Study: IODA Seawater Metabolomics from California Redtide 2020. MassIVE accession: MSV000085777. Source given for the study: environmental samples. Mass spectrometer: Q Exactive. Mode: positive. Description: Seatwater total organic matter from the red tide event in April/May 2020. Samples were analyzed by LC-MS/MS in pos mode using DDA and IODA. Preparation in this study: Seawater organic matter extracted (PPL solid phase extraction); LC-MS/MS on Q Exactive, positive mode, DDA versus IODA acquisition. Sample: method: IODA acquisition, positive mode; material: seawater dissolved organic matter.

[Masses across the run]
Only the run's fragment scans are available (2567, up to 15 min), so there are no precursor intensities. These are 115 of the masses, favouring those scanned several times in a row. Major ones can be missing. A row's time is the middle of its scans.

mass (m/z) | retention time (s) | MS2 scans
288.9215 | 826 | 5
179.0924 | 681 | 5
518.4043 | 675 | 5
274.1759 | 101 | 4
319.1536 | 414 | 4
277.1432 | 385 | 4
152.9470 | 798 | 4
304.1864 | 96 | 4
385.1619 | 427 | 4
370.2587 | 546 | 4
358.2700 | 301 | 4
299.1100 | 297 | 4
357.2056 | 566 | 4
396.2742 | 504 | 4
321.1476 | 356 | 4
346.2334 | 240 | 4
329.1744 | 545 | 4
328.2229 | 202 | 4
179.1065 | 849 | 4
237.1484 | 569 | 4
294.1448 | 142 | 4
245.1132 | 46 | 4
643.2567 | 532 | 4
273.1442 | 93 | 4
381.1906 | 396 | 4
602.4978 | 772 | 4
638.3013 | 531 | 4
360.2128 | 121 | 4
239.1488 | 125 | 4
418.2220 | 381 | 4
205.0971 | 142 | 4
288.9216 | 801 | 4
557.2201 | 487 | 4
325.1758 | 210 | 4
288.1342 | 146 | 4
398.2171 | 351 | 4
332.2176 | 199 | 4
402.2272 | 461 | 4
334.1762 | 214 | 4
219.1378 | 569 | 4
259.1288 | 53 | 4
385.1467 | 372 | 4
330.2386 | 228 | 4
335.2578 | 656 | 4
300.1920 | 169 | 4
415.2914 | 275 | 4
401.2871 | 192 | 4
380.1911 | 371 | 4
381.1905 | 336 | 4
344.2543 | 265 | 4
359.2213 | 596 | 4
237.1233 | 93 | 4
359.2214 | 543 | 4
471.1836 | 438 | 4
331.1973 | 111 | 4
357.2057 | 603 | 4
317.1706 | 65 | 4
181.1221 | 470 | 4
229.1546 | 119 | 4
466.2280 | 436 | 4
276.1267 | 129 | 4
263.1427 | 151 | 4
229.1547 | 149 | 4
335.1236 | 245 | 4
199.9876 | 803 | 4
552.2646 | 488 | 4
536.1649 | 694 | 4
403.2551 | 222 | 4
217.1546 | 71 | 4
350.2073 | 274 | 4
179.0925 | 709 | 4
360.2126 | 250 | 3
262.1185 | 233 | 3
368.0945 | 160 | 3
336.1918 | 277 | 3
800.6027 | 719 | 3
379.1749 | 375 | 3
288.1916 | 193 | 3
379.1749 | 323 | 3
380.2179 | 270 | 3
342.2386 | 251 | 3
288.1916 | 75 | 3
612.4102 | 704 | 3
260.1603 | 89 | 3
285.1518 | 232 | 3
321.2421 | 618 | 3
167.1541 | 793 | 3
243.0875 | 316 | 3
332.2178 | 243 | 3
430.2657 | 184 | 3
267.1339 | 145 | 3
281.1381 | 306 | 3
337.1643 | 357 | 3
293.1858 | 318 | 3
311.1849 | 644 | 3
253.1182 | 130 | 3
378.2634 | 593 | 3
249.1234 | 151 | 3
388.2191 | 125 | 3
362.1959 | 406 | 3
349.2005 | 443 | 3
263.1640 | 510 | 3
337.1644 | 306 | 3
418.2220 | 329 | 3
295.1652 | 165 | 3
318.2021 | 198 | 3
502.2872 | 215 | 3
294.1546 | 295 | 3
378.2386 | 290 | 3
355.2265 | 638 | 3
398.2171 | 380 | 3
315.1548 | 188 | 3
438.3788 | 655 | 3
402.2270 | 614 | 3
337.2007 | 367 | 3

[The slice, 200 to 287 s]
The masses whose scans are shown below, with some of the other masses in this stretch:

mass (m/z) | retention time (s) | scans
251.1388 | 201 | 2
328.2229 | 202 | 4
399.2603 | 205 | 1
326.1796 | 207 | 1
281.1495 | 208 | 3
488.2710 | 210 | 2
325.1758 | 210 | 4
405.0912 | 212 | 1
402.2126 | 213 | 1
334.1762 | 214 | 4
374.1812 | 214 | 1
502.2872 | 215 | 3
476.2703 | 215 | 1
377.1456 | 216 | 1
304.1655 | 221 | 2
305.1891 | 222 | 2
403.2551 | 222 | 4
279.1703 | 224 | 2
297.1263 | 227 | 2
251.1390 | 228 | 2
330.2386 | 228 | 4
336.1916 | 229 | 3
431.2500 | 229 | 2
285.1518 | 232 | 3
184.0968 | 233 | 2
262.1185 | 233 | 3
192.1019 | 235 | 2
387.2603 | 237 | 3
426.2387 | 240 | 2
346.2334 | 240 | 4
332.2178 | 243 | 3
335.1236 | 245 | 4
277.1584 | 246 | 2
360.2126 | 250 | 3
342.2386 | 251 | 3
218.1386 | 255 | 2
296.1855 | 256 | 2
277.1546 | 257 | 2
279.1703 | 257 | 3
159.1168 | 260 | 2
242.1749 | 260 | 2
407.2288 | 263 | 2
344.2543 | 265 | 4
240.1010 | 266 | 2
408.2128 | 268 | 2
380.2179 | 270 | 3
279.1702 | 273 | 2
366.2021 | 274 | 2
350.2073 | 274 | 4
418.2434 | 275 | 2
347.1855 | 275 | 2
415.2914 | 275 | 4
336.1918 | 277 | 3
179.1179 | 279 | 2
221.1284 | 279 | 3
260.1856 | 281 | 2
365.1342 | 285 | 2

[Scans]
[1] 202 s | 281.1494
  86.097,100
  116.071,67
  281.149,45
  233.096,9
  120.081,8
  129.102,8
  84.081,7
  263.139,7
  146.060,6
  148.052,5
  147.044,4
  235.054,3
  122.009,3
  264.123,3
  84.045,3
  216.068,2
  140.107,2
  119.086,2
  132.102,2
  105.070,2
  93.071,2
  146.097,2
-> Ion C14H21N2O4+, likely [M+H]+ of C14H20N2O4; structure open. Likely class: Carboxylic acids and derivatives. A better scan would help confirm this.
Assigned peaks: 281.149 = C14H21N2O4+ (precursor); 263.139 = C14H19N2O3+ (H2O lost); 146.060 = C9H8NO+; 129.102 = C6H13N2O+; 120.081 = C8H10N+; 116.071 = C5H10NO2+; 86.097 = C5H12N+; 84.081 = C5H10N+
Possible structures for C14H20N2O4 [M+H]+ (probability): COC(=O)C(Cc1ccccc1)NC(=O)C(N)C(C)O (in silico) 0.19; none of these 0.81

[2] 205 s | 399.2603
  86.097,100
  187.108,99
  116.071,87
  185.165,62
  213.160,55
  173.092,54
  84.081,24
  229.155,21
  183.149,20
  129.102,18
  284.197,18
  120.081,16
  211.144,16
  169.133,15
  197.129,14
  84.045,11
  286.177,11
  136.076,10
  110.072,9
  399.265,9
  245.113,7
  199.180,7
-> [M+H]+ of C19H34N4O5; a weak lead is CCC(C)C(N)C(=O)NC(C)C(=O)NC(C(=O)N1CCCC1C(=O)O)C(C)C or something close to it. Likely class: Polypeptides.
Assigned peaks: 399.265 = C19H35N4O5+ (precursor); 286.177 = C13H24N3O4+; 284.197 = C14H26N3O3+; 245.113 = C10H17N2O5+; 229.155 = C11H21N2O3+; 213.160 = C11H21N2O2+; 211.144 = C11H19N2O2+; 199.180 = C11H23N2O+; 197.129 = C10H17N2O2+; 187.108 = C8H15N2O3+; 185.165 = C10H21N2O+; 183.149 = C10H19N2O+; 173.092 = C7H13N2O3+; 169.133 = C9H17N2O+; 136.076 = C8H10NO+; 129.102 = C6H13N2O+; 120.081 = C8H10N+; 116.071 = C5H10NO2+; 110.072 = C5H8N3+; 86.097 = C5H12N+; 84.081 = C5H10N+; 84.045 = C4H6NO+

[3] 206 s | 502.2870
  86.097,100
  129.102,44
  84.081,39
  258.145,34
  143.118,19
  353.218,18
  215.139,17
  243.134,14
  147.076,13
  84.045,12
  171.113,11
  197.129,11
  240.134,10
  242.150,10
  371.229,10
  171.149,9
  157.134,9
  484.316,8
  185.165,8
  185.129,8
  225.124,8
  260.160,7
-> Ion C22H40N5O8+, likely [M+H]+ of C22H39N5O8; structure open.
Assigned peaks: 371.229 = C17H31N4O5+; 260.160 = C11H22N3O4+; 258.145 = C11H20N3O4+; 243.134 = C11H19N2O4+; 242.150 = C11H20N3O3+; 240.134 = C11H18N3O3+; 225.124 = C11H17N2O3+; 215.139 = C10H19N2O3+; 197.129 = C10H17N2O2+; 185.165 = C10H21N2O+; 185.129 = C9H17N2O2+; 171.149 = C9H19N2O+; 171.113 = C8H15N2O2+; 157.134 = C8H17N2O+; 147.076 = C5H11N2O3+; 143.118 = C7H15N2O+; 129.102 = C6H13N2O+; 86.097 = C5H12N+; 84.081 = C5H10N+; 84.045 = C4H6NO+

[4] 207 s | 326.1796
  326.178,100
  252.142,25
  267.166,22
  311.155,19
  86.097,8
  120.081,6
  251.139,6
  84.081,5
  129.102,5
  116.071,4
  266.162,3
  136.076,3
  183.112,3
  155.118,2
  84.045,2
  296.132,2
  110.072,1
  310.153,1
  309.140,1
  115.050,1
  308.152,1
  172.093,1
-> Low-mass fragments fit 155.118 C8H15N2O+, 136.076 C8H10NO+, 129.102 C6H13N2O+, 120.081 C8H10N+, 116.071 C5H10NO2+, 110.072 C5H8N3+, 86.097 C5H12N+, 84.081 C5H10N+, 84.045 C4H6NO+. Formula: undetermined. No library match.

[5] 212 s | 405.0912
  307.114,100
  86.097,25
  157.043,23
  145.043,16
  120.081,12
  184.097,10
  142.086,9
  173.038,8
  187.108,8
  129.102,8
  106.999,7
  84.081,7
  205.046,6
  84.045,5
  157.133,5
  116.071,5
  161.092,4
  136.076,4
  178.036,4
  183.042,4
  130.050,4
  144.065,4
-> Ion C12H26N2O7PS2+, likely [M+H]+ of C12H25N2O7PS2; structure open. Likely class: Carboxylic acids and derivatives.
Assigned peaks: 307.114 = C12H23N2O3S2+ (H3PO4 lost); 187.108 = C8H15N2O3+; 184.097 = C9H14NO3+; 173.038 = C6H9N2O2S+; 161.092 = C6H13N2O3+; 157.133 = C8H17N2O+; 157.043 = C6H9N2OS+; 145.043 = C5H9N2OS+; 142.086 = C7H12NO2+; 136.076 = C8H10NO+; 129.102 = C6H13N2O+; 120.081 = C8H10N+; 116.071 = C5H10NO2+; 106.999 = C3H7S2+; 86.097 = C5H12N+; 84.081 = C5H10N+; 84.045 = C4H6NO+
Possible structures for C12H25N2O7PS2 [M+H]+ (probability): CSSCCNC(=O)CCNC(=O)C(O)C(C)(C)COP(=O)(O)O 0.47; none of these 0.53

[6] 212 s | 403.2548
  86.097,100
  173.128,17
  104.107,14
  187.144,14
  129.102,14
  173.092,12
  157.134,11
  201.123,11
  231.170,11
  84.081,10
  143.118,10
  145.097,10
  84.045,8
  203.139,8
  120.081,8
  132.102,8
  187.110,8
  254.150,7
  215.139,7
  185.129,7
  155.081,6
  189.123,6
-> Ion formula probably C18H35N4O6+.
Assigned peaks: 254.150 = C12H20N3O3+; 231.170 = C11H23N2O3+; 215.139 = C10H19N2O3+; 203.139 = C9H19N2O3+; 201.123 = C9H17N2O3+; 189.123 = C8H17N2O3+; 187.144 = C9H19N2O2+; 185.129 = C9H17N2O2+; 173.128 = C8H17N2O2+; 173.092 = C7H13N2O3+; 157.134 = C8H17N2O+; 155.081 = C7H11N2O2+; 143.118 = C7H15N2O+; 132.102 = C6H14NO2+; 129.102 = C6H13N2O+; 120.081 = C8H10N+; 104.107 = C5H14NO+; 86.097 = C5H12N+; 84.081 = C5H10N+; 84.045 = C4H6NO+

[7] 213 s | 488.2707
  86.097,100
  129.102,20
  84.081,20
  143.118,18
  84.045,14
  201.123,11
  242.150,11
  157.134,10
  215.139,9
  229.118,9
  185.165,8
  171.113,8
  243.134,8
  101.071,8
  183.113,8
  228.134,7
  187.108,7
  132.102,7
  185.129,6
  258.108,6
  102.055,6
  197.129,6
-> Ion C21H38N5O8+, likely [M+H]+ of C21H37N5O8; structure open.
Assigned peaks: 258.108 = C10H16N3O5+; 243.134 = C11H19N2O4+; 242.150 = C11H20N3O3+; 229.118 = C10H17N2O4+; 228.134 = C10H18N3O3+; 215.139 = C10H19N2O3+; 201.123 = C9H17N2O3+; 197.129 = C10H17N2O2+; 187.108 = C8H15N2O3+; 185.165 = C10H21N2O+; 185.129 = C9H17N2O2+; 183.113 = C9H15N2O2+; 171.113 = C8H15N2O2+; 157.134 = C8H17N2O+; 143.118 = C7H15N2O+; 132.102 = C6H14NO2+; 129.102 = C6H13N2O+; 102.055 = C4H8NO2+; 101.071 = C4H9N2O+; 86.097 = C5H12N+; 84.081 = C5H10N+; 84.045 = C4H6NO+

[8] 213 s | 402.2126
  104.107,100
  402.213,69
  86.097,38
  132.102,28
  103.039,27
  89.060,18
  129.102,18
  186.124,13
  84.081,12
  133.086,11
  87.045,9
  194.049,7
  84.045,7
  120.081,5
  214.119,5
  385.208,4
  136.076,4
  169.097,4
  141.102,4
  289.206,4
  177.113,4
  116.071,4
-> Ranked ion formulas (unconfirmed): C19H32NO8+ 0.70. Under C19H32NO8+: assigned product ions: 103.039 C4H7O3+, 89.060 C4H9O2+, 87.045 C4H7O2+. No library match.

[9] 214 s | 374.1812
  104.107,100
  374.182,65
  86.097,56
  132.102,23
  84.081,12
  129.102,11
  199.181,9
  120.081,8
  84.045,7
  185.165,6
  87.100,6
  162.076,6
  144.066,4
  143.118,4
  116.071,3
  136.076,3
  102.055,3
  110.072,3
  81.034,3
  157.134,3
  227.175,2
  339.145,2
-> Low-mass fragments fit 162.076 C6H12NO4+, 132.102 C6H14NO2+, 129.102 C6H13N2O+, 120.081 C8H10N+, 104.107 C5H14NO+. Formula: undetermined. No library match.

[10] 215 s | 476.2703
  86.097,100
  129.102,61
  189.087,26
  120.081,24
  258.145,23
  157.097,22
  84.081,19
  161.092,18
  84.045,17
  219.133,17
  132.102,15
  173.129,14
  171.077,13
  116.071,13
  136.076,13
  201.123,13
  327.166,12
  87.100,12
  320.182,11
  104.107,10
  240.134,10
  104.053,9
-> Low-mass fragments fit 173.129 C8H17N2O2+, 171.077 C7H11N2O3+, 161.092 C6H13N2O3+, 157.097 C7H13N2O2+, 136.076 C8H10NO+, 132.102 C6H14NO2+, 129.102 C6H13N2O+, 120.081 C8H10N+, 116.071 C5H10NO2+, 104.107 C5H14NO+, 86.097 C5H12N+. Formula: undetermined. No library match.

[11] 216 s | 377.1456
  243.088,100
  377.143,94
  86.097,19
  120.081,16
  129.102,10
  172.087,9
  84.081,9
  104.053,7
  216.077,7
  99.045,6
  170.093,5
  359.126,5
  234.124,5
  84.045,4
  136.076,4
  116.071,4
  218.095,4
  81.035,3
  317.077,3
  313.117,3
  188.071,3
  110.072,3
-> Low-mass fragments fit 172.087 C10H10N3+, 170.093 C7H12N3O2+, 129.102 C6H13N2O+, 120.081 C8H10N+, 99.045 C5H7O2+, 86.097 C5H12N+, 84.081 C5H10N+. Ranked ion formulas (unconfirmed): C17H21N4O6+ 0.37. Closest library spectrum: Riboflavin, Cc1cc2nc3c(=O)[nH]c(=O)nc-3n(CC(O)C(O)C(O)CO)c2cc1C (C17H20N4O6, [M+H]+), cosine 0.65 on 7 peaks; too weak to name it.

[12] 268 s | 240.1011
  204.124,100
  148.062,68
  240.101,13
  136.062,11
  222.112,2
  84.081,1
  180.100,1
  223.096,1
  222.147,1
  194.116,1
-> Ion formula probably C10H15ClN5+.
Assigned peaks: 240.101 = C10H15ClN5+ (precursor); 204.124 = C10H14N5+ (HCl lost); 148.062 = C6H6N5+ (C4H9Cl lost); 136.062 = C5H6N5+

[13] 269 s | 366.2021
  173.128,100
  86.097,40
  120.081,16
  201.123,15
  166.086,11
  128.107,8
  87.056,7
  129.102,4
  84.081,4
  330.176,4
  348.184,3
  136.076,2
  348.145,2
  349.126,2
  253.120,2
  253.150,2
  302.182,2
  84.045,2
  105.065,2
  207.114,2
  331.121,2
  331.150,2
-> [M+H]+ of C18H27N3O5; a weak lead is Ser-Leu-Phe, CC(C)CC(NC(=O)C(N)CO)C(=O)NC(Cc1ccccc1)C(=O)O or something close to it. Likely class: Polypeptides.
Assigned peaks: 201.123 = C9H17N2O3+; 173.128 = C8H17N2O2+; 166.086 = C9H12NO2+; 129.102 = C6H13N2O+; 128.107 = C7H14NO+; 120.081 = C8H10N+; 87.056 = C3H7N2O+; 86.097 = C5H12N+
Possible structures for C18H27N3O5 [M+H]+ (probability): Ser-Leu-Phe, CC(C)CC(NC(=O)C(N)CO)C(=O)NC(Cc1ccccc1)C(=O)O 0.26; Ser-Ile-Phe, CCC(C)C(NC(=O)C(N)CO)C(=O)NC(Cc1ccccc1)C(=O)O 0.07; none of these 0.67

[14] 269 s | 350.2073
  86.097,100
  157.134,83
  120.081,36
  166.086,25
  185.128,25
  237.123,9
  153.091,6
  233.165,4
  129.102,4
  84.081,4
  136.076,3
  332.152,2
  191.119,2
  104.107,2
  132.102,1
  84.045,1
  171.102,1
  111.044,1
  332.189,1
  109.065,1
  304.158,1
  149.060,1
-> Likely Ile-Ala-Phe, CCC(C)C(N)C(=O)NC(C)C(=O)NC(Cc1ccccc1)C(=O)O or a close isomer (C18H27N3O4, [M+H]+). Likely class: Polypeptides.
Assigned peaks: 237.123 = C12H17N2O3+; 185.128 = C9H17N2O2+; 166.086 = C9H12NO2+; 157.134 = C8H17N2O+; 153.091 = C9H13O2+; 120.081 = C8H10N+; 86.097 = C5H12N+

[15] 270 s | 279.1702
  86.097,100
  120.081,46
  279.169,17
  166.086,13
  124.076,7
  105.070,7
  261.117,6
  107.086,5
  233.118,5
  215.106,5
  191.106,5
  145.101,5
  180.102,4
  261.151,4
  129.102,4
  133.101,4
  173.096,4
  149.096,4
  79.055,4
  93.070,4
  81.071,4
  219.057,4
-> [M+H]+ of C15H22N2O3; a weak lead is H-Leu-Phe-OH, CC(C)CC(N)C(=O)NC(Cc1ccccc1)C(=O)O or something close to it. Likely class: Carboxylic acids and derivatives.
Assigned peaks: 279.169 = C15H23N2O3+ (precursor); 233.118 = C14H17O3+ (CH6N2 lost); 191.106 = C12H15O2+ (C3H8N2O lost); 180.102 = C10H14NO2+ (C5H9NO lost); 173.096 = C12H13O+; 166.086 = C9H12NO2+; 129.102 = C6H13N2O+; 124.076 = C7H10NO+; 120.081 = C8H10N+; 107.086 = C8H11+; 105.070 = C8H9+; 86.097 = C5H12N+
Possible structures for C15H22N2O3 [M+H]+ (probability): H-Leu-Phe-OH, CC(C)CC(N)C(=O)NC(Cc1ccccc1)C(=O)O 0.26; H-Ile-Phe, CCC(C)C(N)C(=O)NC(Cc1ccccc1)C(=O)O 0.07; none of these 0.67

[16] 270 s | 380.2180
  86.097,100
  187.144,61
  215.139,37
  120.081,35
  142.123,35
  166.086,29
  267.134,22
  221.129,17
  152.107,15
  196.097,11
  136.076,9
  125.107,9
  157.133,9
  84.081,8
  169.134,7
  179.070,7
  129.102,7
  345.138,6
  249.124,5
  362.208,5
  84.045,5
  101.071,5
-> [M+H]+ of C19H29N3O5; a weak lead is Ile-Thr-Phe, CCC(C)C(N)C(=O)NC(C(=O)NC(Cc1ccccc1)C(=O)O)C(C)O or something close to it. Likely class: Polypeptides.
Assigned peaks: 362.208 = C19H28N3O4+ (H2O lost); 267.134 = C13H19N2O4+; 249.124 = C13H17N2O3+; 221.129 = C12H17N2O2+; 215.139 = C10H19N2O3+; 196.097 = C10H14NO3+; 187.144 = C9H19N2O2+; 179.070 = C10H11O3+; 169.134 = C9H17N2O+; 166.086 = C9H12NO2+; 157.133 = C8H17N2O+; 152.107 = C9H14NO+; 142.123 = C8H16NO+; 136.076 = C8H10NO+; 129.102 = C6H13N2O+; 125.107 = C7H13N2+; 120.081 = C8H10N+; 101.071 = C4H9N2O+; 86.097 = C5H12N+; 84.081 = C5H10N+; 84.045 = C4H6NO+

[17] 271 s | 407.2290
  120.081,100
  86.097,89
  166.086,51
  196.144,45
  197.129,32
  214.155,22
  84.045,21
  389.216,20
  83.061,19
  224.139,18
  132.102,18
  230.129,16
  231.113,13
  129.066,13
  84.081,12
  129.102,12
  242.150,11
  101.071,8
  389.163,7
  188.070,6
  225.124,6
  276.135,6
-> [M+H]+ of C20H30N4O5; a weak lead is Gln-Leu-Phe, CC(C)CC(NC(=O)C(N)CCC(N)=O)C(=O)NC(Cc1ccccc1)C(=O)O or something close to it. Likely class: Polypeptides.
Assigned peaks: 276.135 = C14H18N3O3+; 242.150 = C11H20N3O3+; 231.113 = C13H15N2O2+; 230.129 = C13H16N3O+; 225.124 = C11H17N2O3+; 224.139 = C11H18N3O2+; 214.155 = C10H20N3O2+; 197.129 = C10H17N2O2+; 196.144 = C10H18N3O+; 188.070 = C11H10NO2+; 166.086 = C9H12NO2+; 132.102 = C6H14NO2+; 129.102 = C6H13N2O+; 129.066 = C5H9N2O2+; 120.081 = C8H10N+; 101.071 = C4H9N2O+; 86.097 = C5H12N+; 84.081 = C5H10N+; 84.045 = C4H6NO+; 83.061 = C4H7N2+
Possible structures for C20H30N4O5 [M+H]+ (probability): Gln-Leu-Phe, CC(C)CC(NC(=O)C(N)CCC(N)=O)C(=O)NC(Cc1ccccc1)C(=O)O 0.22; Gln-Ile-Phe, CCC(C)C(NC(=O)C(N)CCC(N)=O)C(=O)NC(Cc1ccccc1)C(=O)O 0.07; none of these 0.71

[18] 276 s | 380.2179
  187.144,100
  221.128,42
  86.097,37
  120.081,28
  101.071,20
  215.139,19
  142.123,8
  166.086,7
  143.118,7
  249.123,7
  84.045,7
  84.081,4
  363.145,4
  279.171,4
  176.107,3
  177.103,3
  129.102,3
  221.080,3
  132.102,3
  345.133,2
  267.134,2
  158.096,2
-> Ion C19H30N3O5+, likely [M+H]+ of C19H29N3O5; structure open. Likely class: Polypeptides.
Assigned peaks: 249.123 = C13H17N2O3+; 221.128 = C12H17N2O2+; 215.139 = C10H19N2O3+; 187.144 = C9H19N2O2+; 166.086 = C9H12NO2+; 143.118 = C7H15N2O+; 142.123 = C8H16NO+; 120.081 = C8H10N+; 101.071 = C4H9N2O+; 86.097 = C5H12N+; 84.081 = C5H10N+; 84.045 = C4H6NO+
Possible structures for C19H29N3O5 [M+H]+ (probability): Thr-Phe-Ile, CCC(C)C(NC(=O)C(Cc1ccccc1)NC(=O)C(N)C(C)O)C(=O)O 0.16; Thr-Phe-Leu, CC(C)CC(NC(=O)C(Cc1ccccc1)NC(=O)C(N)C(C)O)C(=O)O 0.05; none of these 0.79

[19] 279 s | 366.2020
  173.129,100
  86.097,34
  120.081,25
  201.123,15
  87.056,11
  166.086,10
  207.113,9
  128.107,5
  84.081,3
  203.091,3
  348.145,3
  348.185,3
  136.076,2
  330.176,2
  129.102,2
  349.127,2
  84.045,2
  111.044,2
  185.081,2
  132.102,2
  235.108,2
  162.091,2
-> [M+H]+ of C18H27N3O5; a weak lead is Ser-Leu-Phe, CC(C)CC(NC(=O)C(N)CO)C(=O)NC(Cc1ccccc1)C(=O)O or something close to it. Likely class: Polypeptides.
Assigned peaks: 207.113 = C11H15N2O2+; 201.123 = C9H17N2O3+; 173.129 = C8H17N2O2+; 166.086 = C9H12NO2+; 128.107 = C7H14NO+; 120.081 = C8H10N+; 87.056 = C3H7N2O+; 86.097 = C5H12N+
Possible structures for C18H27N3O5 [M+H]+ (probability): Ser-Leu-Phe, CC(C)CC(NC(=O)C(N)CO)C(=O)NC(Cc1ccccc1)C(=O)O 0.26; Ser-Ile-Phe, CCC(C)C(NC(=O)C(N)CO)C(=O)NC(Cc1ccccc1)C(=O)O 0.07; none of these 0.67

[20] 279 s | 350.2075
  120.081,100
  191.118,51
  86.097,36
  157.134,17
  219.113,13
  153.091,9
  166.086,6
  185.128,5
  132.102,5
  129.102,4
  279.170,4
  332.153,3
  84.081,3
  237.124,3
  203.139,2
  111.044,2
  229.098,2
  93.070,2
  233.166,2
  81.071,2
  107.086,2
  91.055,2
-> Ion C18H28N3O4+, likely [M+H]+ of C18H27N3O4; structure open.
Assigned peaks: 219.113 = C12H15N2O2+; 191.118 = C11H15N2O+; 185.128 = C9H17N2O2+; 166.086 = C9H12NO2+; 157.134 = C8H17N2O+; 153.091 = C9H13O2+; 132.102 = C6H14NO2+; 120.081 = C8H10N+; 86.097 = C5H12N+
Possible structures for C18H27N3O4 [M+H]+ (probability): Ala-Phe-Leu, CC(C)CC(NC(=O)C(Cc1ccccc1)NC(=O)C(C)N)C(=O)O 0.16; Ala-Phe-Ile, CCC(C)C(NC(=O)C(Cc1ccccc1)NC(=O)C(C)N)C(=O)O 0.12; none of these 0.72

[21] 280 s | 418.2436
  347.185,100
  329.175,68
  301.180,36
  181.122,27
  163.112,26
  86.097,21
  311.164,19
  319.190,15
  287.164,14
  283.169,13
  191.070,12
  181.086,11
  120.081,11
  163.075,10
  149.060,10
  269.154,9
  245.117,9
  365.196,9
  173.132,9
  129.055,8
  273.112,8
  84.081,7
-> Ion formula probably C20H36NO8+.
Assigned peaks: 365.196 = C20H29O6+ (2 H2O + NH3 lost); 347.185 = C20H27O5+; 329.175 = C20H25O4+; 319.190 = C19H27O4+; 301.180 = C19H25O3+; 287.164 = C18H23O3+; 283.169 = C19H23O2+; 269.154 = C18H21O2+; 191.070 = C11H11O3+; 181.122 = C11H17O2+; 181.086 = C10H13O3+; 173.132 = C13H17+; 163.112 = C11H15O+; 163.075 = C10H11O2+; 149.060 = C9H9O2+; 129.055 = C6H9O3+

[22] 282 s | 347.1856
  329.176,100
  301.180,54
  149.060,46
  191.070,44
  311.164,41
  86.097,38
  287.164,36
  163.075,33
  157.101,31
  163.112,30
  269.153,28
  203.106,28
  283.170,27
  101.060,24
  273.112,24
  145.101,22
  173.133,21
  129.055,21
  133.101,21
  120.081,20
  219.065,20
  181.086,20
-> Losses from the precursor: H2O to 329.176, 2 H2O to 311.164, CH2O2 to 301.180, C2H4O2 to 287.164. Low-mass fragments fit 173.133 C13H17+, 163.112 C11H15O+, 157.101 C12H13+, 129.055 C6H9O3+, 120.081 C8H10N+, 101.060 C5H9O2+, 86.097 C5H12N+. Formula: undetermined. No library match.

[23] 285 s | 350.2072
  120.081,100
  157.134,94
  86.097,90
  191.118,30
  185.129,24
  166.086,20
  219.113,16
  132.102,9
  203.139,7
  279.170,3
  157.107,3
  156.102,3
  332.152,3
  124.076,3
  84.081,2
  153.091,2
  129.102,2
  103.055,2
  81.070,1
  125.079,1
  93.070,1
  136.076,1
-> Ion C18H28N3O4+, likely [M+H]+ of C18H27N3O4; structure open.
Assigned peaks: 219.113 = C12H15N2O2+; 203.139 = C9H19N2O3+; 191.118 = C11H15N2O+; 185.129 = C9H17N2O2+; 166.086 = C9H12NO2+; 157.134 = C8H17N2O+; 132.102 = C6H14NO2+; 120.081 = C8H10N+; 86.097 = C5H12N+
Possible structures for C18H27N3O4 [M+H]+ (probability): Ala-Phe-Leu, CC(C)CC(NC(=O)C(Cc1ccccc1)NC(=O)C(C)N)C(=O)O 0.16; Ala-Phe-Ile, CCC(C)C(NC(=O)C(Cc1ccccc1)NC(=O)C(C)N)C(=O)O 0.12; none of these 0.72

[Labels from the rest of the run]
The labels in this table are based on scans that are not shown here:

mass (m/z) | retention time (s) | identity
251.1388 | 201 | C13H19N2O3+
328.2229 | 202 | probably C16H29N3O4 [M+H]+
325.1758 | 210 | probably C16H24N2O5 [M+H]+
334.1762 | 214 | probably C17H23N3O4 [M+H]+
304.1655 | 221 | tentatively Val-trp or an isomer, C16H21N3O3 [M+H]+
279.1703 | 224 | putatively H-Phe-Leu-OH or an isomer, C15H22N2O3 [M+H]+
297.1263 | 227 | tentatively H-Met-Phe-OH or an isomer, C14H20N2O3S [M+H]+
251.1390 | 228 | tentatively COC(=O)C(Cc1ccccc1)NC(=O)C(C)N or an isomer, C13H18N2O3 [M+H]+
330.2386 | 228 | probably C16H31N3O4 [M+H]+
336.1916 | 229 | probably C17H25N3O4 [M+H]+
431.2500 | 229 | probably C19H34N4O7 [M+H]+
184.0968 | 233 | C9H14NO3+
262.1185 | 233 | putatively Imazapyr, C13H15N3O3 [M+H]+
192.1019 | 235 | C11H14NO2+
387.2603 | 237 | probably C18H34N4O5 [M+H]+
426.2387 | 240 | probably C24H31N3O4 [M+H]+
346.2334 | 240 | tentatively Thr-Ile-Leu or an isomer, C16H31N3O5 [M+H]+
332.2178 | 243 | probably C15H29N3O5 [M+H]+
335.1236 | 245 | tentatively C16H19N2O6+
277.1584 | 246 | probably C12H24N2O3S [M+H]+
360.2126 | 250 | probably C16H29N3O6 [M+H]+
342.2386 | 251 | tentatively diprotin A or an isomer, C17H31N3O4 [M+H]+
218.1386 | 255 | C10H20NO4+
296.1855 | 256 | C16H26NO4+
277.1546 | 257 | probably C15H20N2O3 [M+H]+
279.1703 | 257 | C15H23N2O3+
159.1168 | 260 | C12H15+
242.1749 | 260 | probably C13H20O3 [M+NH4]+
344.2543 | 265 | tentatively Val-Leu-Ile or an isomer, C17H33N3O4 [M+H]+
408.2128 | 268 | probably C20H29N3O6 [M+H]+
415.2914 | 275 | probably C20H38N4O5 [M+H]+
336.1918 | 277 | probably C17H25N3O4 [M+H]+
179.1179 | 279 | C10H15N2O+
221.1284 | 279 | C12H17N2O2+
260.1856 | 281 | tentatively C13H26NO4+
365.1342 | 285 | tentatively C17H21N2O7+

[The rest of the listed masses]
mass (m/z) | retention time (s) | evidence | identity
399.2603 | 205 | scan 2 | tentatively CCC(C)C(N)C(=O)NC(C)C(=O)NC(C(=O)N1CCCC1C(=O)O)C(C)C or an isomer, C19H34N4O5 [M+H]+
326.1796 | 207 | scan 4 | no label
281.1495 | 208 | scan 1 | probably C14H20N2O4 [M+H]+
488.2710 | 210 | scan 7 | probably C21H37N5O8 [M+H]+
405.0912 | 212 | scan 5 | probably C12H25N2O7PS2 [M+H]+
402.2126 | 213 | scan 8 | no label
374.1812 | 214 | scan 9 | no label
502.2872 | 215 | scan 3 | probably C22H39N5O8 [M+H]+
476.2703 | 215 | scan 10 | no label
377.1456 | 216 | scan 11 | no label
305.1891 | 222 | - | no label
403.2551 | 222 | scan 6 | tentatively C18H35N4O6+
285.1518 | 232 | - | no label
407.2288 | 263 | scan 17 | tentatively Gln-Leu-Phe or an isomer, C20H30N4O5 [M+H]+
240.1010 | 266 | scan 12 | tentatively C10H15ClN5+
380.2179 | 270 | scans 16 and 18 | tentatively Ile-Thr-Phe or an isomer, C19H29N3O5 [M+H]+
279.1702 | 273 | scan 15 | tentatively H-Leu-Phe-OH or an isomer, C15H22N2O3 [M+H]+
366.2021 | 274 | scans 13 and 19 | tentatively Ser-Leu-Phe or an isomer, C18H27N3O5 [M+H]+
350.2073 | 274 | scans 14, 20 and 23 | likely Ile-Ala-Phe or an isomer, C18H27N3O4 [M+H]+
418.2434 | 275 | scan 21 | tentatively C20H36NO8+
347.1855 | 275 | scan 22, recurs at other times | no label (perhaps background, or a peak's tail)